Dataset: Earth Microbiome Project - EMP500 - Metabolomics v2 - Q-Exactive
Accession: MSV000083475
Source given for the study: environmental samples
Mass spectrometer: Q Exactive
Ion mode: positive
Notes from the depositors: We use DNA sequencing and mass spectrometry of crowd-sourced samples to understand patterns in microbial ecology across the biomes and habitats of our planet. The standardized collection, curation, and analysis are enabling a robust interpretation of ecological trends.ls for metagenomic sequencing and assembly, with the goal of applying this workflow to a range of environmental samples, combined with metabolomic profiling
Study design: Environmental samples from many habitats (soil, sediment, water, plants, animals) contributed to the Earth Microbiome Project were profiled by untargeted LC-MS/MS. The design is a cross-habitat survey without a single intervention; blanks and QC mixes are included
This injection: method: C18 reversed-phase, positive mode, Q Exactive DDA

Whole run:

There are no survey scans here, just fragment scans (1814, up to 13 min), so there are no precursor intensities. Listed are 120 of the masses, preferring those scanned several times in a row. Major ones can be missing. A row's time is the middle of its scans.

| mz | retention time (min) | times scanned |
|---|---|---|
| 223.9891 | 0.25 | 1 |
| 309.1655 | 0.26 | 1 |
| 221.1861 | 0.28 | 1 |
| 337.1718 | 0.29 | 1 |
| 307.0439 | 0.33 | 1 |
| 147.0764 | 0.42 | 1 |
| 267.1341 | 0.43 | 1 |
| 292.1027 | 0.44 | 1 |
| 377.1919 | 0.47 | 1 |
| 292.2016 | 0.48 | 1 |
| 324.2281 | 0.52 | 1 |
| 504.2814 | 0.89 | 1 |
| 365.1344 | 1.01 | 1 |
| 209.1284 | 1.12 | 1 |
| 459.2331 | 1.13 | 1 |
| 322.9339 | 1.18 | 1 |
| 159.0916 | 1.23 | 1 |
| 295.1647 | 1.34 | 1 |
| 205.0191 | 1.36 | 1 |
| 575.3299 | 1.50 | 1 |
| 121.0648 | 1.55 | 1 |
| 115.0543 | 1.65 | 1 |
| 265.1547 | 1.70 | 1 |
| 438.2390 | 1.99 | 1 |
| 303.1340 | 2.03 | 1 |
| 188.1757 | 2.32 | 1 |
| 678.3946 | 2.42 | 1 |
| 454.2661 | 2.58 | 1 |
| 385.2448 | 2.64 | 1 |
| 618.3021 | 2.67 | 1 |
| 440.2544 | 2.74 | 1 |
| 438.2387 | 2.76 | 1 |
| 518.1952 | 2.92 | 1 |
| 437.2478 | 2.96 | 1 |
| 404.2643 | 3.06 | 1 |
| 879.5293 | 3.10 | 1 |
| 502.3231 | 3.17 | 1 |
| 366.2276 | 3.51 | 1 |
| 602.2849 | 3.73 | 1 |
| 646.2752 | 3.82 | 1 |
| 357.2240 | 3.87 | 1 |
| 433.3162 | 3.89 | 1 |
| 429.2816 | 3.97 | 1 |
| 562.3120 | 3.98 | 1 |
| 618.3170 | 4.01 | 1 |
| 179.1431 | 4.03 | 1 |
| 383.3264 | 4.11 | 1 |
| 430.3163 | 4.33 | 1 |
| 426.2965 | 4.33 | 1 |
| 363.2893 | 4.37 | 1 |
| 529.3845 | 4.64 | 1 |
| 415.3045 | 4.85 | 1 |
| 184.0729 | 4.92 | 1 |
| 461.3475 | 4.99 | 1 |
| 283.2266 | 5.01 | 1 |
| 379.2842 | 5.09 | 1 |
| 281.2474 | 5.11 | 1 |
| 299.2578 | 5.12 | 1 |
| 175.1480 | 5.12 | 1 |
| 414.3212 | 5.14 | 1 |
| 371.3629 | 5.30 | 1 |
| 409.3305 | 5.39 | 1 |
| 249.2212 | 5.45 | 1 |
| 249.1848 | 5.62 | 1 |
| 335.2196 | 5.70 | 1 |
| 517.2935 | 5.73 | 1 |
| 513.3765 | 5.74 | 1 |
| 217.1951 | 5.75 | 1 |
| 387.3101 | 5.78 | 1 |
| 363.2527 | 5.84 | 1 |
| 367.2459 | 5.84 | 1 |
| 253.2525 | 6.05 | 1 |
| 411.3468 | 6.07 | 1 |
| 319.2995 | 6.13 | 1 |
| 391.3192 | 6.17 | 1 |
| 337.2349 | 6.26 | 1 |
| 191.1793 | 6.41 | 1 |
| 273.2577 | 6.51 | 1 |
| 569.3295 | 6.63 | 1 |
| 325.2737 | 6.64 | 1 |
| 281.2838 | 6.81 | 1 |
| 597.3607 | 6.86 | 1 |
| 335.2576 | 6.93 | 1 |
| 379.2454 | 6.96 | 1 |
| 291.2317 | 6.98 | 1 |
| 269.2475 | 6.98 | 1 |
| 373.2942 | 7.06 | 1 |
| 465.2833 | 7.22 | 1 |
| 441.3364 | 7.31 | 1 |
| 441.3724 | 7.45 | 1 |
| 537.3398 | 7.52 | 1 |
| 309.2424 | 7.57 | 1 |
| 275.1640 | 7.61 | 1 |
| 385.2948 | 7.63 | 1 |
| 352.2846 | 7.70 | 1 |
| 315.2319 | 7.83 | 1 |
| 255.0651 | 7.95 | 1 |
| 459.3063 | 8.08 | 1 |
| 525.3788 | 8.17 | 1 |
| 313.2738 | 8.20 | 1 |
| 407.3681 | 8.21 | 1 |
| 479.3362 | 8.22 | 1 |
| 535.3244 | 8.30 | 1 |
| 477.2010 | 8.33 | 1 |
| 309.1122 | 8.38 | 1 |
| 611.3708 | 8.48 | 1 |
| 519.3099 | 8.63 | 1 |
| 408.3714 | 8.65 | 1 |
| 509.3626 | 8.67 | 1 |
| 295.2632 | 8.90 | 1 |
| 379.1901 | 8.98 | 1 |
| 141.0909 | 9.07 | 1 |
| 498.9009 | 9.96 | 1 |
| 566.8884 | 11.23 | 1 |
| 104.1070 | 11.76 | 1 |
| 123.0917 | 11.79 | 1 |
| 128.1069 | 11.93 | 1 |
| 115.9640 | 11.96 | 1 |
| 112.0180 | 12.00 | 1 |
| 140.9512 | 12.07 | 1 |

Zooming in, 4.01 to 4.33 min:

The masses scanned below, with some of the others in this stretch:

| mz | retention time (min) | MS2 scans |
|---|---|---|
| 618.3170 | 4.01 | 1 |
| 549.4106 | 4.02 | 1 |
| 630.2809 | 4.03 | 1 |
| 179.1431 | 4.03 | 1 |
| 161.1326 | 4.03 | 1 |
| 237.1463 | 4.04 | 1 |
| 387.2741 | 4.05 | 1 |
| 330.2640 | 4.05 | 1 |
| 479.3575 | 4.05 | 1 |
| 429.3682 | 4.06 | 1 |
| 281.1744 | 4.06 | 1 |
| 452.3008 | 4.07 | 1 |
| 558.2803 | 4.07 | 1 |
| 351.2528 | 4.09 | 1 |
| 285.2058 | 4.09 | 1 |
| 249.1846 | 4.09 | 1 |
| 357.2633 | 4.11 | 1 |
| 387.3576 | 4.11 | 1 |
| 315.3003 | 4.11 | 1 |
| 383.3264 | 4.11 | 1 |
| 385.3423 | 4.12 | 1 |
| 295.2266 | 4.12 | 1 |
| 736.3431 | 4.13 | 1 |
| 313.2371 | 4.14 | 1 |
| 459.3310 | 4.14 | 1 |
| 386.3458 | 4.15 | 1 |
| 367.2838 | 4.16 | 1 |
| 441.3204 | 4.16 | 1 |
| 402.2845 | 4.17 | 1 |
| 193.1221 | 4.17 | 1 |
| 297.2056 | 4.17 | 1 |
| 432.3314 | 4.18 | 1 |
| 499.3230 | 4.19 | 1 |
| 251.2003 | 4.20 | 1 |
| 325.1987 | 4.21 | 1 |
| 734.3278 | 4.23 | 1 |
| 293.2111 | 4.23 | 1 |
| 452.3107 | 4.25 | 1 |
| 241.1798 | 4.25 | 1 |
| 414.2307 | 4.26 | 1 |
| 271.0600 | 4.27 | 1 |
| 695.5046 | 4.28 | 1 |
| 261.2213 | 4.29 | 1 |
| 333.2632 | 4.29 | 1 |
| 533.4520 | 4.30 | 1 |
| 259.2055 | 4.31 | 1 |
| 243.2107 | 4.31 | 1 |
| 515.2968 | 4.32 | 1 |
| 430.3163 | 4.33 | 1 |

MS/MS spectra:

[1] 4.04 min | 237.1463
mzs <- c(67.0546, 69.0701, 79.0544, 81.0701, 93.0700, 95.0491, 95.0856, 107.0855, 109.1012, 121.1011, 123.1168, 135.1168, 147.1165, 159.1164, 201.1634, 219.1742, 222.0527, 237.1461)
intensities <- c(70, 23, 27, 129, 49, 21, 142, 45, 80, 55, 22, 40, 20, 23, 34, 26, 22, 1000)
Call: Likely formula C12H22O3 ([M+Na]+, ion C12H22NaO3+). Confidence 0.78.
Peak formulas, by exact mass:
  67.0546 = C5H7+
  69.0701 = C5H9+
  79.0544 = C6H7+
  81.0701 = C6H9+
  93.0700 = C7H9+
  95.0491 = C6H7O+
  95.0856 = C7H11+
  107.0855 = C8H11+
  109.1012 = C8H13+
  123.1168 = C9H15+
  147.1165 = C11H15+
  159.1164 = C12H15+
  237.1461 = C12H22NaO3+ precursor

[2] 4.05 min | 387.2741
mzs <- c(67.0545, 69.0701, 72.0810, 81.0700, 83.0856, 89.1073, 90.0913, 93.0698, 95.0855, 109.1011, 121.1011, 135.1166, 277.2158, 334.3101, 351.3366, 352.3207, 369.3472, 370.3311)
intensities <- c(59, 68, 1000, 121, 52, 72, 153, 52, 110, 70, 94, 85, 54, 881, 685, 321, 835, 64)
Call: Small ions: 109.1011 C8H13+, 95.0855 C7H11+, 93.0698 C7H9+, 90.0913 C4H12NO+, 89.1073 C4H13N2+, 83.0856 C6H11+, 81.0700 C6H9+, 72.0810 C4H10N+, 69.0701 C5H9+, 67.0545 C5H7+.

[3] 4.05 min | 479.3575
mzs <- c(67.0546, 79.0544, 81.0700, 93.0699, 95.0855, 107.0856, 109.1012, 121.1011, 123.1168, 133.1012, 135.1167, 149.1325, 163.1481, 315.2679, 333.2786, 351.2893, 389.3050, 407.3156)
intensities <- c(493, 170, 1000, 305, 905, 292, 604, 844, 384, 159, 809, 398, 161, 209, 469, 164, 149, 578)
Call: Tentative composition C25H51O8+. This spectrum alone may not be enough to confirm it. Confidence 0.67.
Peak formulas, by exact mass:
  67.0546 = C5H7+
  79.0544 = C6H7+
  81.0700 = C6H9+
  93.0699 = C7H9+
  95.0855 = C7H11+
  107.0856 = C8H11+
  109.1012 = C8H13+
  123.1168 = C9H15+
  133.1012 = C10H13+
  149.1325 = C11H17+
  163.1481 = C12H19+
  315.2679 = C22H35O+
  333.2786 = C22H37O2+
  351.2893 = C22H39O3+
  389.3050 = C25H41O3+
  407.3156 = C25H43O4+

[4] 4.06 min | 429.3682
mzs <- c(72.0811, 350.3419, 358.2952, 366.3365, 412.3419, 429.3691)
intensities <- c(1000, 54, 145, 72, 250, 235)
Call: Ion formula C24H49N2O4+; adduct and structure open. Confidence 1.00.
Peak formulas, by exact mass:
  72.0811 = C4H10N+
  350.3419 = C23H44NO+ loss of CH5NO3
  358.2952 = C20H40NO4+ loss of C4H9N
  366.3365 = C23H44NO2+ loss of CH5NO2
  412.3419 = C24H46NO4+ loss of NH3
  429.3691 = C24H49N2O4+ precursor

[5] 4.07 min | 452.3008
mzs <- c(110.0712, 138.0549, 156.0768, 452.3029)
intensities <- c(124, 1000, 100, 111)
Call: Tentative composition C25H42NO6+. Another ion of the same compound would help confirm this. Confidence 0.63.
Peak formulas, by exact mass:
  138.0549 = C7H8NO2+
  452.3029 = C25H42NO6+ precursor

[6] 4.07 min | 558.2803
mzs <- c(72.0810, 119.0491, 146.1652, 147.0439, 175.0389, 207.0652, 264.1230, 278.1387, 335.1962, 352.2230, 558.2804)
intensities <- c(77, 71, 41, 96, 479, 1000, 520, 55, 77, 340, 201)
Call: [M+H]+ of C29H39N3O8; a weak lead is N(1),N(8)-bis(sinapoyl)-spermidine, COc1cc(C=CC(=O)NCCCCNCCCNC(=O)C=Cc2cc(OC)c(O)c(OC)c2)cc(OC)c1O or something close to it. Confidence 0.51.
Peak formulas, by exact mass:
  72.0810 = C4H10N+
  119.0491 = C8H7O+
  146.1652 = C7H20N3+
  147.0439 = C9H7O2+
  175.0389 = C10H7O3+
  207.0652 = C11H11O4+
  264.1230 = C14H18NO4+
  278.1387 = C15H20NO4+
  335.1962 = C18H27N2O4+
  352.2230 = C18H30N3O4+
  558.2804 = C29H40N3O8+ precursor
Ranked candidates for C29H39N3O8 [M+H]+:
  N(1),N(8)-bis(sinapoyl)-spermidine, COc1cc(C=CC(=O)NCCCCNCCCNC(=O)C=Cc2cc(OC)c(O)c(OC)c2)cc(OC)c1O 33%
  COc1cc(C=CC(=O)NCCCCN(CCCN)C(=O)C=Cc2cc(OC)c(O)c(OC)c2)cc(OC)c1O 11%
  COc1cc(C=CC(=O)NCCCN(CCCCN)C(=O)C=Cc2cc(OC)c(O)c(OC)c2)cc(OC)c1O 9%
  other 47%

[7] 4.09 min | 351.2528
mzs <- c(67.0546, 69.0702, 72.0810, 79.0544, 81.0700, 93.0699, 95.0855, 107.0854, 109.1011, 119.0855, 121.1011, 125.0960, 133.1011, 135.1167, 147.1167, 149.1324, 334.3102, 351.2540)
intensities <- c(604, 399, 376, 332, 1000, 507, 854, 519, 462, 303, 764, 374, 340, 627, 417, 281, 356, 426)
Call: Tentatively the lipid MG 18:4 (C21H34O4, [M+H]+). Confidence 0.66.
Peak formulas, by exact mass:
  67.0546 = C5H7+
  69.0702 = C5H9+
  79.0544 = C6H7+
  81.0700 = C6H9+
  93.0699 = C7H9+
  95.0855 = C7H11+
  107.0854 = C8H11+
  109.1011 = C8H13+
  119.0855 = C9H11+
  125.0960 = C8H13O+
  133.1011 = C10H13+
  147.1167 = C11H15+
  149.1324 = C11H17+
  351.2540 = C21H35O4+ precursor

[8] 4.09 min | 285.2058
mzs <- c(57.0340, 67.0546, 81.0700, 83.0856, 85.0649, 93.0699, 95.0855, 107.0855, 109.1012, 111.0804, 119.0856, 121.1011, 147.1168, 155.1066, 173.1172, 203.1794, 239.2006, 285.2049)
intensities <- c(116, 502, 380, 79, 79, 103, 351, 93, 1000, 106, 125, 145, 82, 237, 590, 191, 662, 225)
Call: Ion formula C16H29O4+; adduct and structure open. Confidence 0.99.
Peak formulas, by exact mass:
  57.0340 = C3H5O+
  67.0546 = C5H7+
  81.0700 = C6H9+
  83.0856 = C6H11+
  85.0649 = C5H9O+
  93.0699 = C7H9+
  95.0855 = C7H11+
  107.0855 = C8H11+
  109.1012 = C8H13+
  111.0804 = C7H11O+
  119.0856 = C9H11+
  147.1168 = C11H15+
  155.1066 = C9H15O2+
  173.1172 = C9H17O3+
  203.1794 = C15H23+
  239.2006 = C15H27O2+ loss of CH2O2
  285.2049 = C16H29O4+ precursor

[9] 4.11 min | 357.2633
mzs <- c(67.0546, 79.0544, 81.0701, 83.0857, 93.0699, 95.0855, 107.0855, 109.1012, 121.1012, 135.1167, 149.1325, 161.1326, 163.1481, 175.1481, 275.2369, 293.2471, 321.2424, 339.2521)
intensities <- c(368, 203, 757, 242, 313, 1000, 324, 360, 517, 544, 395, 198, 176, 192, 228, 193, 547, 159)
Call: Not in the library, but it fragments like FA 18:1;O2 offset by +42.0106 = +C2H2O. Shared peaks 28, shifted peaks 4. Ion C20H37O5+, neutral C20H36O5. Treat the relationship as a lead only.
Peak formulas, by exact mass:
  67.0546 = C5H7+
  79.0544 = C6H7+
  81.0701 = C6H9+
  83.0857 = C6H11+
  93.0699 = C7H9+
  95.0855 = C7H11+
  107.0855 = C8H11+
  109.1012 = C8H13+
  149.1325 = C11H17+
  321.2424 = C20H33O3+ loss of 2 H2O

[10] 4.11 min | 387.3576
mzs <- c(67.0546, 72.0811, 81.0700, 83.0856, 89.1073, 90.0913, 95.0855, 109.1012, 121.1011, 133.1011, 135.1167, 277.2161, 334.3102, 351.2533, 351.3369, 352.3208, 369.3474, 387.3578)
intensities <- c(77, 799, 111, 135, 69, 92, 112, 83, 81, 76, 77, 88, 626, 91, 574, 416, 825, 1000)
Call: Likely formula C22H46N2O3 ([M+H]+, ion C22H47N2O3+). Confidence 0.99.
Peak formulas, by exact mass:
  67.0546 = C5H7+
  72.0811 = C4H10N+
  81.0700 = C6H9+
  83.0856 = C6H11+
  89.1073 = C4H13N2+
  90.0913 = C4H12NO+
  95.0855 = C7H11+
  109.1012 = C8H13+
  133.1011 = C10H13+
  334.3102 = C22H40NO+ loss of 2 H2O + NH3
  351.3369 = C22H43N2O+ loss of 2 H2O
  352.3208 = C22H42NO2+ loss of H2O + NH3
  369.3474 = C22H45N2O2+ loss of H2O
  387.3578 = C22H47N2O3+ precursor

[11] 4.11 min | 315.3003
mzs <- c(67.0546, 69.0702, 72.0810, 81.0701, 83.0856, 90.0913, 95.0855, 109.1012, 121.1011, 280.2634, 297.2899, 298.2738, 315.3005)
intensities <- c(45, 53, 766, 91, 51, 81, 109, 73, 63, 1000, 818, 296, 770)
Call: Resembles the [M+H]+ spectrum of 3-hydroxytetradecanoyl cadaverine (CCCCCCCCCCCC(O)CC(=O)NCCCCCN, m/z 329.3163); the precursor differs by -CH2. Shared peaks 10, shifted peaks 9. So [M+H]+ of C18H38N2O2. Likely change: one CH2 fewer (demethylated form or lower homolog). Treat the relationship as a lead only.
Peak formulas, by exact mass:
  67.0546 = C5H7+
  69.0702 = C5H9+
  72.0810 = C4H10N+
  81.0701 = C6H9+
  83.0856 = C6H11+
  95.0855 = C7H11+
  109.1012 = C8H13+
  280.2634 = C18H34NO+ loss of H2O + NH3
  297.2899 = C18H37N2O+ loss of H2O
  298.2738 = C18H36NO2+ loss of NH3
  315.3005 = C18H39N2O2+ precursor

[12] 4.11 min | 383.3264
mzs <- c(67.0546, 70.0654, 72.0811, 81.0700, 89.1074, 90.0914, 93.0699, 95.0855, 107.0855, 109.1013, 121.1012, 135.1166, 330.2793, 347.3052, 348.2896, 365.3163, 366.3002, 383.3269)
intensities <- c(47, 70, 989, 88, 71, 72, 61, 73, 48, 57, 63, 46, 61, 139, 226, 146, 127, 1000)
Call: Likely formula C22H42N2O3 ([M+H]+, ion C22H43N2O3+). Confidence 0.93.
Peak formulas, by exact mass:
  67.0546 = C5H7+
  70.0654 = C4H8N+
  72.0811 = C4H10N+
  81.0700 = C6H9+
  89.1074 = C4H13N2+
  90.0914 = C4H12NO+
  93.0699 = C7H9+
  95.0855 = C7H11+
  107.0855 = C8H11+
  109.1013 = C8H13+
  330.2793 = C22H36NO+ loss of 2 H2O + NH3
  347.3052 = C22H39N2O+ loss of 2 H2O
  348.2896 = C22H38NO2+ loss of H2O + NH3
  365.3163 = C22H41N2O2+ loss of H2O
  366.3002 = C22H40NO3+ loss of NH3
  383.3269 = C22H43N2O3+ precursor

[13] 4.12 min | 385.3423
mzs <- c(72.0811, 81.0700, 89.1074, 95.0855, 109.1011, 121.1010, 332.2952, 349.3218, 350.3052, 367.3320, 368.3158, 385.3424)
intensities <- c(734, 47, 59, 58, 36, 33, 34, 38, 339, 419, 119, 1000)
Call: Likely formula C22H44N2O3 ([M+H]+, ion C22H45N2O3+). Confidence 0.94.
Peak formulas, by exact mass:
  72.0811 = C4H10N+
  81.0700 = C6H9+
  89.1074 = C4H13N2+
  95.0855 = C7H11+
  109.1011 = C8H13+
  332.2952 = C22H38NO+ loss of 2 H2O + NH3
  349.3218 = C22H41N2O+ loss of 2 H2O
  350.3052 = C22H40NO2+ loss of H2O + NH3
  367.3320 = C22H43N2O2+ loss of H2O
  368.3158 = C22H42NO3+ loss of NH3
  385.3424 = C22H45N2O3+ precursor

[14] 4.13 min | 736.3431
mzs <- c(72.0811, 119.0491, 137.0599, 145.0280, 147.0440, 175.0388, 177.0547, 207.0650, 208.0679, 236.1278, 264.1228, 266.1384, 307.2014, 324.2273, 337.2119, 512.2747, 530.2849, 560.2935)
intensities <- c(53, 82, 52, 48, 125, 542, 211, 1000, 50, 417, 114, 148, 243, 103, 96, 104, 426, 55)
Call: Small ions: 137.0599 C8H9O2+, 72.0811 C4H10N+.

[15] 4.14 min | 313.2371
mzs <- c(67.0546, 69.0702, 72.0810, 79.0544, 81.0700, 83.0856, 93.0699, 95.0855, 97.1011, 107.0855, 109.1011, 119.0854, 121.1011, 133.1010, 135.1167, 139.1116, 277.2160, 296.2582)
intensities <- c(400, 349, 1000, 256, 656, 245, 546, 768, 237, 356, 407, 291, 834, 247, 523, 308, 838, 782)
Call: Ion formula C18H33O4+; adduct and structure open. Confidence 1.00.
Peak formulas, by exact mass:
  67.0546 = C5H7+
  69.0702 = C5H9+
  79.0544 = C6H7+
  81.0700 = C6H9+
  83.0856 = C6H11+
  93.0699 = C7H9+
  95.0855 = C7H11+
  97.1011 = C7H13+
  107.0855 = C8H11+
  109.1011 = C8H13+
  119.0854 = C9H11+
  133.1010 = C10H13+
  139.1116 = C9H15O+
  277.2160 = C18H29O2+ loss of 2 H2O

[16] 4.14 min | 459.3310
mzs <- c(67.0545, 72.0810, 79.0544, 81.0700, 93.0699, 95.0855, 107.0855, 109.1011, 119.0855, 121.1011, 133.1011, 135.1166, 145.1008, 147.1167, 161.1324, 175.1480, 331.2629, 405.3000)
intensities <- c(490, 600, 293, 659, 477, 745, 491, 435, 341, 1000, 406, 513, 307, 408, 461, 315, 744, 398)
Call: Mass differences fit 3 H2O to 405.3000. Small ions: 161.1324 C12H17+, 147.1167 C11H15+, 145.1008 C11H13+, 133.1011 C10H13+, 119.0855 C9H11+, 109.1011 C8H13+, 107.0855 C8H11+, 95.0855 C7H11+, 93.0699 C7H9+, 81.0700 C6H9+, 79.0544 C6H7+, 72.0810 C4H10N+, 67.0545 C5H7+.

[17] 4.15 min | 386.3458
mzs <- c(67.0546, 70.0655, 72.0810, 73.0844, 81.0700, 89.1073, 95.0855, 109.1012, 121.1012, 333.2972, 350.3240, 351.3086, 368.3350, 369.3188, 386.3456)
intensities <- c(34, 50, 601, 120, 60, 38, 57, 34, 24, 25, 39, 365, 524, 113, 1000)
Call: Ion formula C22H45N2O3+; adduct and structure open. The selected precursor is its M+1 isotope peak.

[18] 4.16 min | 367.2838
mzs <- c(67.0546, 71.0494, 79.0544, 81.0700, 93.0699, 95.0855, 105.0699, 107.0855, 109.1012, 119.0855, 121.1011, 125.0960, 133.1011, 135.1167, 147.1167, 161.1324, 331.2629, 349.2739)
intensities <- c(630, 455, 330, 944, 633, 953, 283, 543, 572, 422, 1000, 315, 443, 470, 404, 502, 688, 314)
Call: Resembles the [M+H]+ spectrum of FA 18:2;O (m/z 297.2424); the precursor differs by +C4H6O. (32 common, 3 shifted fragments) Likely C22H38O4, observed as [M+H]+. The link is tentative.
Peak formulas, by exact mass:
  67.0546 = C5H7+
  71.0494 = C4H7O+
  79.0544 = C6H7+
  81.0700 = C6H9+
  93.0699 = C7H9+
  95.0855 = C7H11+
  105.0699 = C8H9+
  107.0855 = C8H11+
  109.1012 = C8H13+
  119.0855 = C9H11+
  125.0960 = C8H13O+
  133.1011 = C10H13+
  147.1167 = C11H15+
  161.1324 = C12H17+
  331.2629 = C22H35O2+ loss of 2 H2O
  349.2739 = C22H37O3+ loss of H2O

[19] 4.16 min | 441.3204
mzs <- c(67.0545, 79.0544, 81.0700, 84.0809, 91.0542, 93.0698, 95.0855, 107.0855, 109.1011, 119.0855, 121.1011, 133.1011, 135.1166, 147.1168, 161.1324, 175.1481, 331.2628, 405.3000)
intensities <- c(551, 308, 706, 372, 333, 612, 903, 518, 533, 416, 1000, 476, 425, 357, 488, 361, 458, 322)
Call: Mass differences fit 2 H2O to 405.3000. Small ions: 161.1324 C12H17+, 147.1168 C11H15+, 133.1011 C10H13+, 119.0855 C9H11+, 109.1011 C8H13+, 107.0855 C8H11+, 95.0855 C7H11+, 93.0698 C7H9+, 91.0542 C7H7+, 84.0809 C5H10N+, 81.0700 C6H9+, 79.0544 C6H7+, 67.0545 C5H7+. Commonly read as 91.0542 (benzyl or tropylium), 84.0809 (lysine or pipecolate immonium), though other structures fit.

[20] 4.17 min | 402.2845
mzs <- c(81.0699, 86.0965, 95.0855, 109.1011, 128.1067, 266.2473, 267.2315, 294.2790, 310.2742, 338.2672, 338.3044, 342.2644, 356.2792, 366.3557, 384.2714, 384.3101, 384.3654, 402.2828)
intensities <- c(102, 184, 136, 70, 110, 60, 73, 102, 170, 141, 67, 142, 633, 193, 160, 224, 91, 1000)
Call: Tentative composition C21H40NO6+. Confidence 0.87.
Peak formulas, by exact mass:
  81.0699 = C6H9+
  86.0965 = C5H12N+
  95.0855 = C7H11+
  109.1011 = C8H13+
  128.1067 = C7H14NO+
  266.2473 = C17H32NO+
  267.2315 = C17H31O2+
  294.2790 = C19H36NO+
  310.2742 = C19H36NO2+ loss of C2H4O4
  342.2644 = C19H36NO4+ loss of C2H4O2
  356.2792 = C20H38NO4+ loss of CH2O2
  402.2828 = C21H40NO6+ precursor

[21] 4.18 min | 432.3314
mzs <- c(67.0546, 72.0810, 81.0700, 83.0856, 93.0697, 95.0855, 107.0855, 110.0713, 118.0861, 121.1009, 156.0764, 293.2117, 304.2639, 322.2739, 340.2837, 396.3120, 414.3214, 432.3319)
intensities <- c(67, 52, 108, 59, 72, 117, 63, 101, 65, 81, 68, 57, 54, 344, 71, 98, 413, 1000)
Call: Tentative composition C23H46NO6+. Another ion of the same compound would help confirm this. Confidence 0.64.
Peak formulas, by exact mass:
  67.0546 = C5H7+
  72.0810 = C4H10N+
  81.0700 = C6H9+
  83.0856 = C6H11+
  93.0697 = C7H9+
  95.0855 = C7H11+
  107.0855 = C8H11+
  118.0861 = C5H12NO2+
  304.2639 = C20H34NO+
  322.2739 = C20H36NO2+
  340.2837 = C20H38NO3+ loss of C3H8O3
  396.3120 = C23H42NO4+ loss of 2 H2O
  414.3214 = C23H44NO5+ loss of H2O
  432.3319 = C23H46NO6+ precursor

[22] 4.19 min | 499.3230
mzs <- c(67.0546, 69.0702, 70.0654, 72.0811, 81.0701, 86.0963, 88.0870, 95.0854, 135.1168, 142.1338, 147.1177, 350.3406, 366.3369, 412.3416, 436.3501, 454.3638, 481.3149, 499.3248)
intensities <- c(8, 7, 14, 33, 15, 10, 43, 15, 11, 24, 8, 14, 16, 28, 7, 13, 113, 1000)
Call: Small ions: 142.1338 C7H16N3+, 95.0854 C7H11+, 88.0870 C3H10N3+, 86.0963 C5H12N+, 81.0701 C6H9+, 72.0811 C4H10N+, 70.0654 C4H8N+, 69.0702 C5H9+, 67.0546 C5H7+.

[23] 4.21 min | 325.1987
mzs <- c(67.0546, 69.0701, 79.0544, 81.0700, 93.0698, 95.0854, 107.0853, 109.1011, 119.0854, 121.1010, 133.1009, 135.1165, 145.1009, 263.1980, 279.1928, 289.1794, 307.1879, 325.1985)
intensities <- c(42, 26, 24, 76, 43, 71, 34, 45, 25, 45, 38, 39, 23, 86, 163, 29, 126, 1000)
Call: Mass differences fit H2O to 307.1879, CH2O2 to 279.1928. Ranked ion formulas (unconfirmed): C16H30NaO5+ 0.52. If right, neutral C16H30O5, [M+Na]+. Assuming C16H30NaO5+: fragment formulas: 307.1879 C16H28NaO4+, 279.1928 C15H28NaO3+, 263.1980 C15H28NaO2+, 145.1009 C11H13+, 133.1009 C10H13+, 119.0854 C9H11+, 109.1011 C8H13+, 107.0853 C8H11+, 95.0854 C7H11+, 93.0698 C7H9+, 81.0700 C6H9+, 79.0544 C6H7+, 69.0701 C5H9+, 67.0546 C5H7+.

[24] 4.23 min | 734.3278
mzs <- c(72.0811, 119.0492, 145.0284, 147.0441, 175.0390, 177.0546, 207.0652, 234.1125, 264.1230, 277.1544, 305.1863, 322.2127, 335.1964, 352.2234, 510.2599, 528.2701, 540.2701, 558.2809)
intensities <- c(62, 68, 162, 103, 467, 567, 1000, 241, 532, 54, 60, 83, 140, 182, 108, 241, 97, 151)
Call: Small ions: 72.0811 C4H10N+. Ranked ion formulas (unconfirmed): C39H48N3O11+ 0.14.

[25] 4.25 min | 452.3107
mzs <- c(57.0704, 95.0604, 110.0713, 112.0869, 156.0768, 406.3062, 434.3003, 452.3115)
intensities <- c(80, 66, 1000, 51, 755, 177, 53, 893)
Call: Level 3: related to FA 14:1 amide of histidine, with +C4H8O2 (+88.0524 Da). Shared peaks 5, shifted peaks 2. Formula C24H41N3O5, [M+H]+.
Peak formulas, by exact mass:
  95.0604 = C5H7N2+
  110.0713 = C5H8N3+
  156.0768 = C6H10N3O2+
  406.3062 = C23H40N3O3+ loss of CH2O2
  434.3003 = C24H40N3O4+ loss of H2O
  452.3115 = C24H42N3O5+ precursor

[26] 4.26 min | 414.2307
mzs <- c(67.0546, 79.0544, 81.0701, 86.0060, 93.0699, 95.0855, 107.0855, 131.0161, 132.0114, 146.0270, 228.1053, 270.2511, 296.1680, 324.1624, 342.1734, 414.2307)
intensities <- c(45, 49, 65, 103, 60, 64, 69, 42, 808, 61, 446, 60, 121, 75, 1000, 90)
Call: Likely formula C21H35NO5S ([M+H]+, ion C21H36NO5S+). Confidence 0.71.
Peak formulas, by exact mass:
  67.0546 = C5H7+
  79.0544 = C6H7+
  81.0701 = C6H9+
  86.0060 = C3H4NS+
  93.0699 = C7H9+
  95.0855 = C7H11+
  107.0855 = C8H11+
  131.0161 = C5H7O2S+
  132.0114 = C4H6NO2S+
  146.0270 = C5H8NO2S+
  228.1053 = C11H18NO2S+
  296.1680 = C16H26NO2S+
  324.1624 = C17H26NO3S+ loss of C4H10O2
  342.1734 = C17H28NO4S+ loss of C4H8O
  414.2307 = C21H36NO5S+ precursor

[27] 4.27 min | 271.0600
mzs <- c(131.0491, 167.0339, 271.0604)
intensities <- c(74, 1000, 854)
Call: Ion formula C15H11O5+; adduct and structure open. Confidence 1.00.
Peak formulas, by exact mass:
  131.0491 = C9H7O+
  167.0339 = C8H7O4+
  271.0604 = C15H11O5+ precursor

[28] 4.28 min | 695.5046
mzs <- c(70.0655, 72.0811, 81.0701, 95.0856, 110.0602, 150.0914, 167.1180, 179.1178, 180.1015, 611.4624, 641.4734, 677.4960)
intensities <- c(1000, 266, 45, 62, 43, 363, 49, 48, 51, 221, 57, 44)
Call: Small ions: 150.0914 C9H12NO+, 95.0856 C7H11+, 72.0811 C4H10N+, 70.0655 C4H8N+. Commonly read as 70.0655 (proline immonium), though other structures fit. Ranked ion formulas (unconfirmed): C35H71N2O11+ 0.33.

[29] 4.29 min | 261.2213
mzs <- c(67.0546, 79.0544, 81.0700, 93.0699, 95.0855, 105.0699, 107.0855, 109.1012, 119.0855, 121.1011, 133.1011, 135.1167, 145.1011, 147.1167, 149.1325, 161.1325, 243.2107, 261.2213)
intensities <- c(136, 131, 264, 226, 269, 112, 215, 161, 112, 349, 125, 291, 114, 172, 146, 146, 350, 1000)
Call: Tentatively the lipid FA 18:3 (C18H30O2, [M+H-H2O]+). Confidence 0.54.
Peak formulas, by exact mass:
  67.0546 = C5H7+
  79.0544 = C6H7+
  81.0700 = C6H9+
  93.0699 = C7H9+
  95.0855 = C7H11+
  105.0699 = C8H9+
  107.0855 = C8H11+
  109.1012 = C8H13+
  119.0855 = C9H11+
  133.1011 = C10H13+
  145.1011 = C11H13+
  147.1167 = C11H15+
  149.1325 = C11H17+
  161.1325 = C12H17+
  243.2107 = C18H27+ loss of H2O
  261.2213 = C18H29O+ precursor

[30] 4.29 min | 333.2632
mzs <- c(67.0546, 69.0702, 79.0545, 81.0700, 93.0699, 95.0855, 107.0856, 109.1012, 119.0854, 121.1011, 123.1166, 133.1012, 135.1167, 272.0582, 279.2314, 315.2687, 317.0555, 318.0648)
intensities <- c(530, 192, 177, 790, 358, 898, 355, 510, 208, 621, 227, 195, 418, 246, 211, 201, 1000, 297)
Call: Likely formula C18H36O5 ([M+H]+, ion C18H37O5+). Confidence 0.93. Likely class: Fatty Acyls.
Peak formulas, by exact mass:
  67.0546 = C5H7+
  69.0702 = C5H9+
  79.0545 = C6H7+
  81.0700 = C6H9+
  93.0699 = C7H9+
  95.0855 = C7H11+
  107.0856 = C8H11+
  109.1012 = C8H13+
  119.0854 = C9H11+
  123.1166 = C9H15+
  133.1012 = C10H13+
  279.2314 = C18H31O2+ loss of 3 H2O

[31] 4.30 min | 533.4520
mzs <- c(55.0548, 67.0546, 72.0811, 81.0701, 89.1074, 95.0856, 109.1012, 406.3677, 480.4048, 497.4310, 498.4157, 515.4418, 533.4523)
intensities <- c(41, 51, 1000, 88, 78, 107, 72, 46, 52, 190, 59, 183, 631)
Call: Likely formula C29H60N2O6 ([M+H]+, ion C29H61N2O6+). Confidence 0.89. Likely class: Fatty Acyls.
Peak formulas, by exact mass:
  55.0548 = C4H7+
  67.0546 = C5H7+
  72.0811 = C4H10N+
  81.0701 = C6H9+
  89.1074 = C4H13N2+
  95.0856 = C7H11+
  109.1012 = C8H13+
  406.3677 = C26H48NO2+
  480.4048 = C29H54NO4+ loss of 2 H2O + NH3
  497.4310 = C29H57N2O4+ loss of 2 H2O
  498.4157 = C29H56NO5+ loss of H2O + NH3
  515.4418 = C29H59N2O5+ loss of H2O
  533.4523 = C29H61N2O6+ precursor

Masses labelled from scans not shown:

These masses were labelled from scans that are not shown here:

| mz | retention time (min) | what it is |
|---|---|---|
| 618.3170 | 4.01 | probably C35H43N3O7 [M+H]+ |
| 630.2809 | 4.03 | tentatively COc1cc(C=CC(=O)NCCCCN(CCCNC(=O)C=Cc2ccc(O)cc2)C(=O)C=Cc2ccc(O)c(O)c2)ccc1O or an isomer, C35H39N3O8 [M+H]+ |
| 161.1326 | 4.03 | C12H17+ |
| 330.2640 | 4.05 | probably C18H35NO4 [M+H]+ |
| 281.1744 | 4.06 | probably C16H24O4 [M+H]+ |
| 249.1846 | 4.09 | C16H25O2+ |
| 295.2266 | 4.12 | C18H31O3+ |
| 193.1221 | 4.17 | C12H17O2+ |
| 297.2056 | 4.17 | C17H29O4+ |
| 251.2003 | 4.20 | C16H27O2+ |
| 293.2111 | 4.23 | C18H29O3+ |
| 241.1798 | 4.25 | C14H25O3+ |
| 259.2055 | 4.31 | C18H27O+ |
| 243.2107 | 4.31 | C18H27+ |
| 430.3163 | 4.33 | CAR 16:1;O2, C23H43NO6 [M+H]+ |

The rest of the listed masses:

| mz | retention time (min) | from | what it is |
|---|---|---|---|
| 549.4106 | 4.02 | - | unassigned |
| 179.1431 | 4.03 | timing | probably [M+H-2H2O]+ of the molecule that gives 237.1463 (C12H22O3) |
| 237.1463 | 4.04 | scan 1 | probably C12H22O3 [M+Na]+ |
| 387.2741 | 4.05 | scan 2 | unassigned |
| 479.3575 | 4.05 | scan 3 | tentatively C25H51O8+ |
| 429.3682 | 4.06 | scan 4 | C24H49N2O4+ |
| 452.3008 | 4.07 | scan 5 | tentatively C25H42NO6+ |
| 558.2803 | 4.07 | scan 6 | tentatively N(1),N(8)-bis(sinapoyl)-spermidine or an isomer, C29H39N3O8 [M+H]+ |
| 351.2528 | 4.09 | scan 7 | tentatively MG 18:4, C21H34O4 [M+H]+ |
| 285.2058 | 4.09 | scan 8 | C16H29O4+ |
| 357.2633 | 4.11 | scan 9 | C20H37O5+ |
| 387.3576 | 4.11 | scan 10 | probably C22H46N2O3 [M+H]+ |
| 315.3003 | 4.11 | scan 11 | probably C18H38N2O2 [M+H]+ |
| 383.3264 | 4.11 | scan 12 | probably C22H42N2O3 [M+H]+ |
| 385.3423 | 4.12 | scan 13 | probably C22H44N2O3 [M+H]+ |
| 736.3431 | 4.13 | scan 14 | unassigned |
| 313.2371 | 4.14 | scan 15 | C18H33O4+ |
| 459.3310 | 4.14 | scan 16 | unassigned |
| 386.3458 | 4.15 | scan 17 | perhaps an isotope peak of C22H45N2O3+ |
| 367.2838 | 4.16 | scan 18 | probably C22H38O4 [M+H]+ |
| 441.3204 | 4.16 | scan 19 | unassigned |
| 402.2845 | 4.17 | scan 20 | tentatively C21H40NO6+ |
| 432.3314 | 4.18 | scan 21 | tentatively C23H46NO6+ |
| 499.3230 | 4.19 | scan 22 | unassigned |
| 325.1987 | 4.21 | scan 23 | unassigned |
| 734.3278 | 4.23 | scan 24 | unassigned |
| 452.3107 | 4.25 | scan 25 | probably C24H41N3O5 [M+H]+ |
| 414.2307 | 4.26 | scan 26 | probably C21H35NO5S [M+H]+ |
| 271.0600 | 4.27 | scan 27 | C15H11O5+ |
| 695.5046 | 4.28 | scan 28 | unassigned |
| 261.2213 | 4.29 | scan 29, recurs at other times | tentatively FA 18:3, C18H30O2 [M+H-H2O]+ (perhaps background, or a peak's tail) |
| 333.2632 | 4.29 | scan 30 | probably C18H36O5 [M+H]+ |
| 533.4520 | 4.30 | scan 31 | probably C29H60N2O6 [M+H]+ |
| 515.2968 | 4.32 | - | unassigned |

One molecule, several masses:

- At 4.04 min, 2 masses probably come from one molecule, C12H22O3: 237.1463 [M+Na]+ and 179.1431 [M+H-2H2O]+.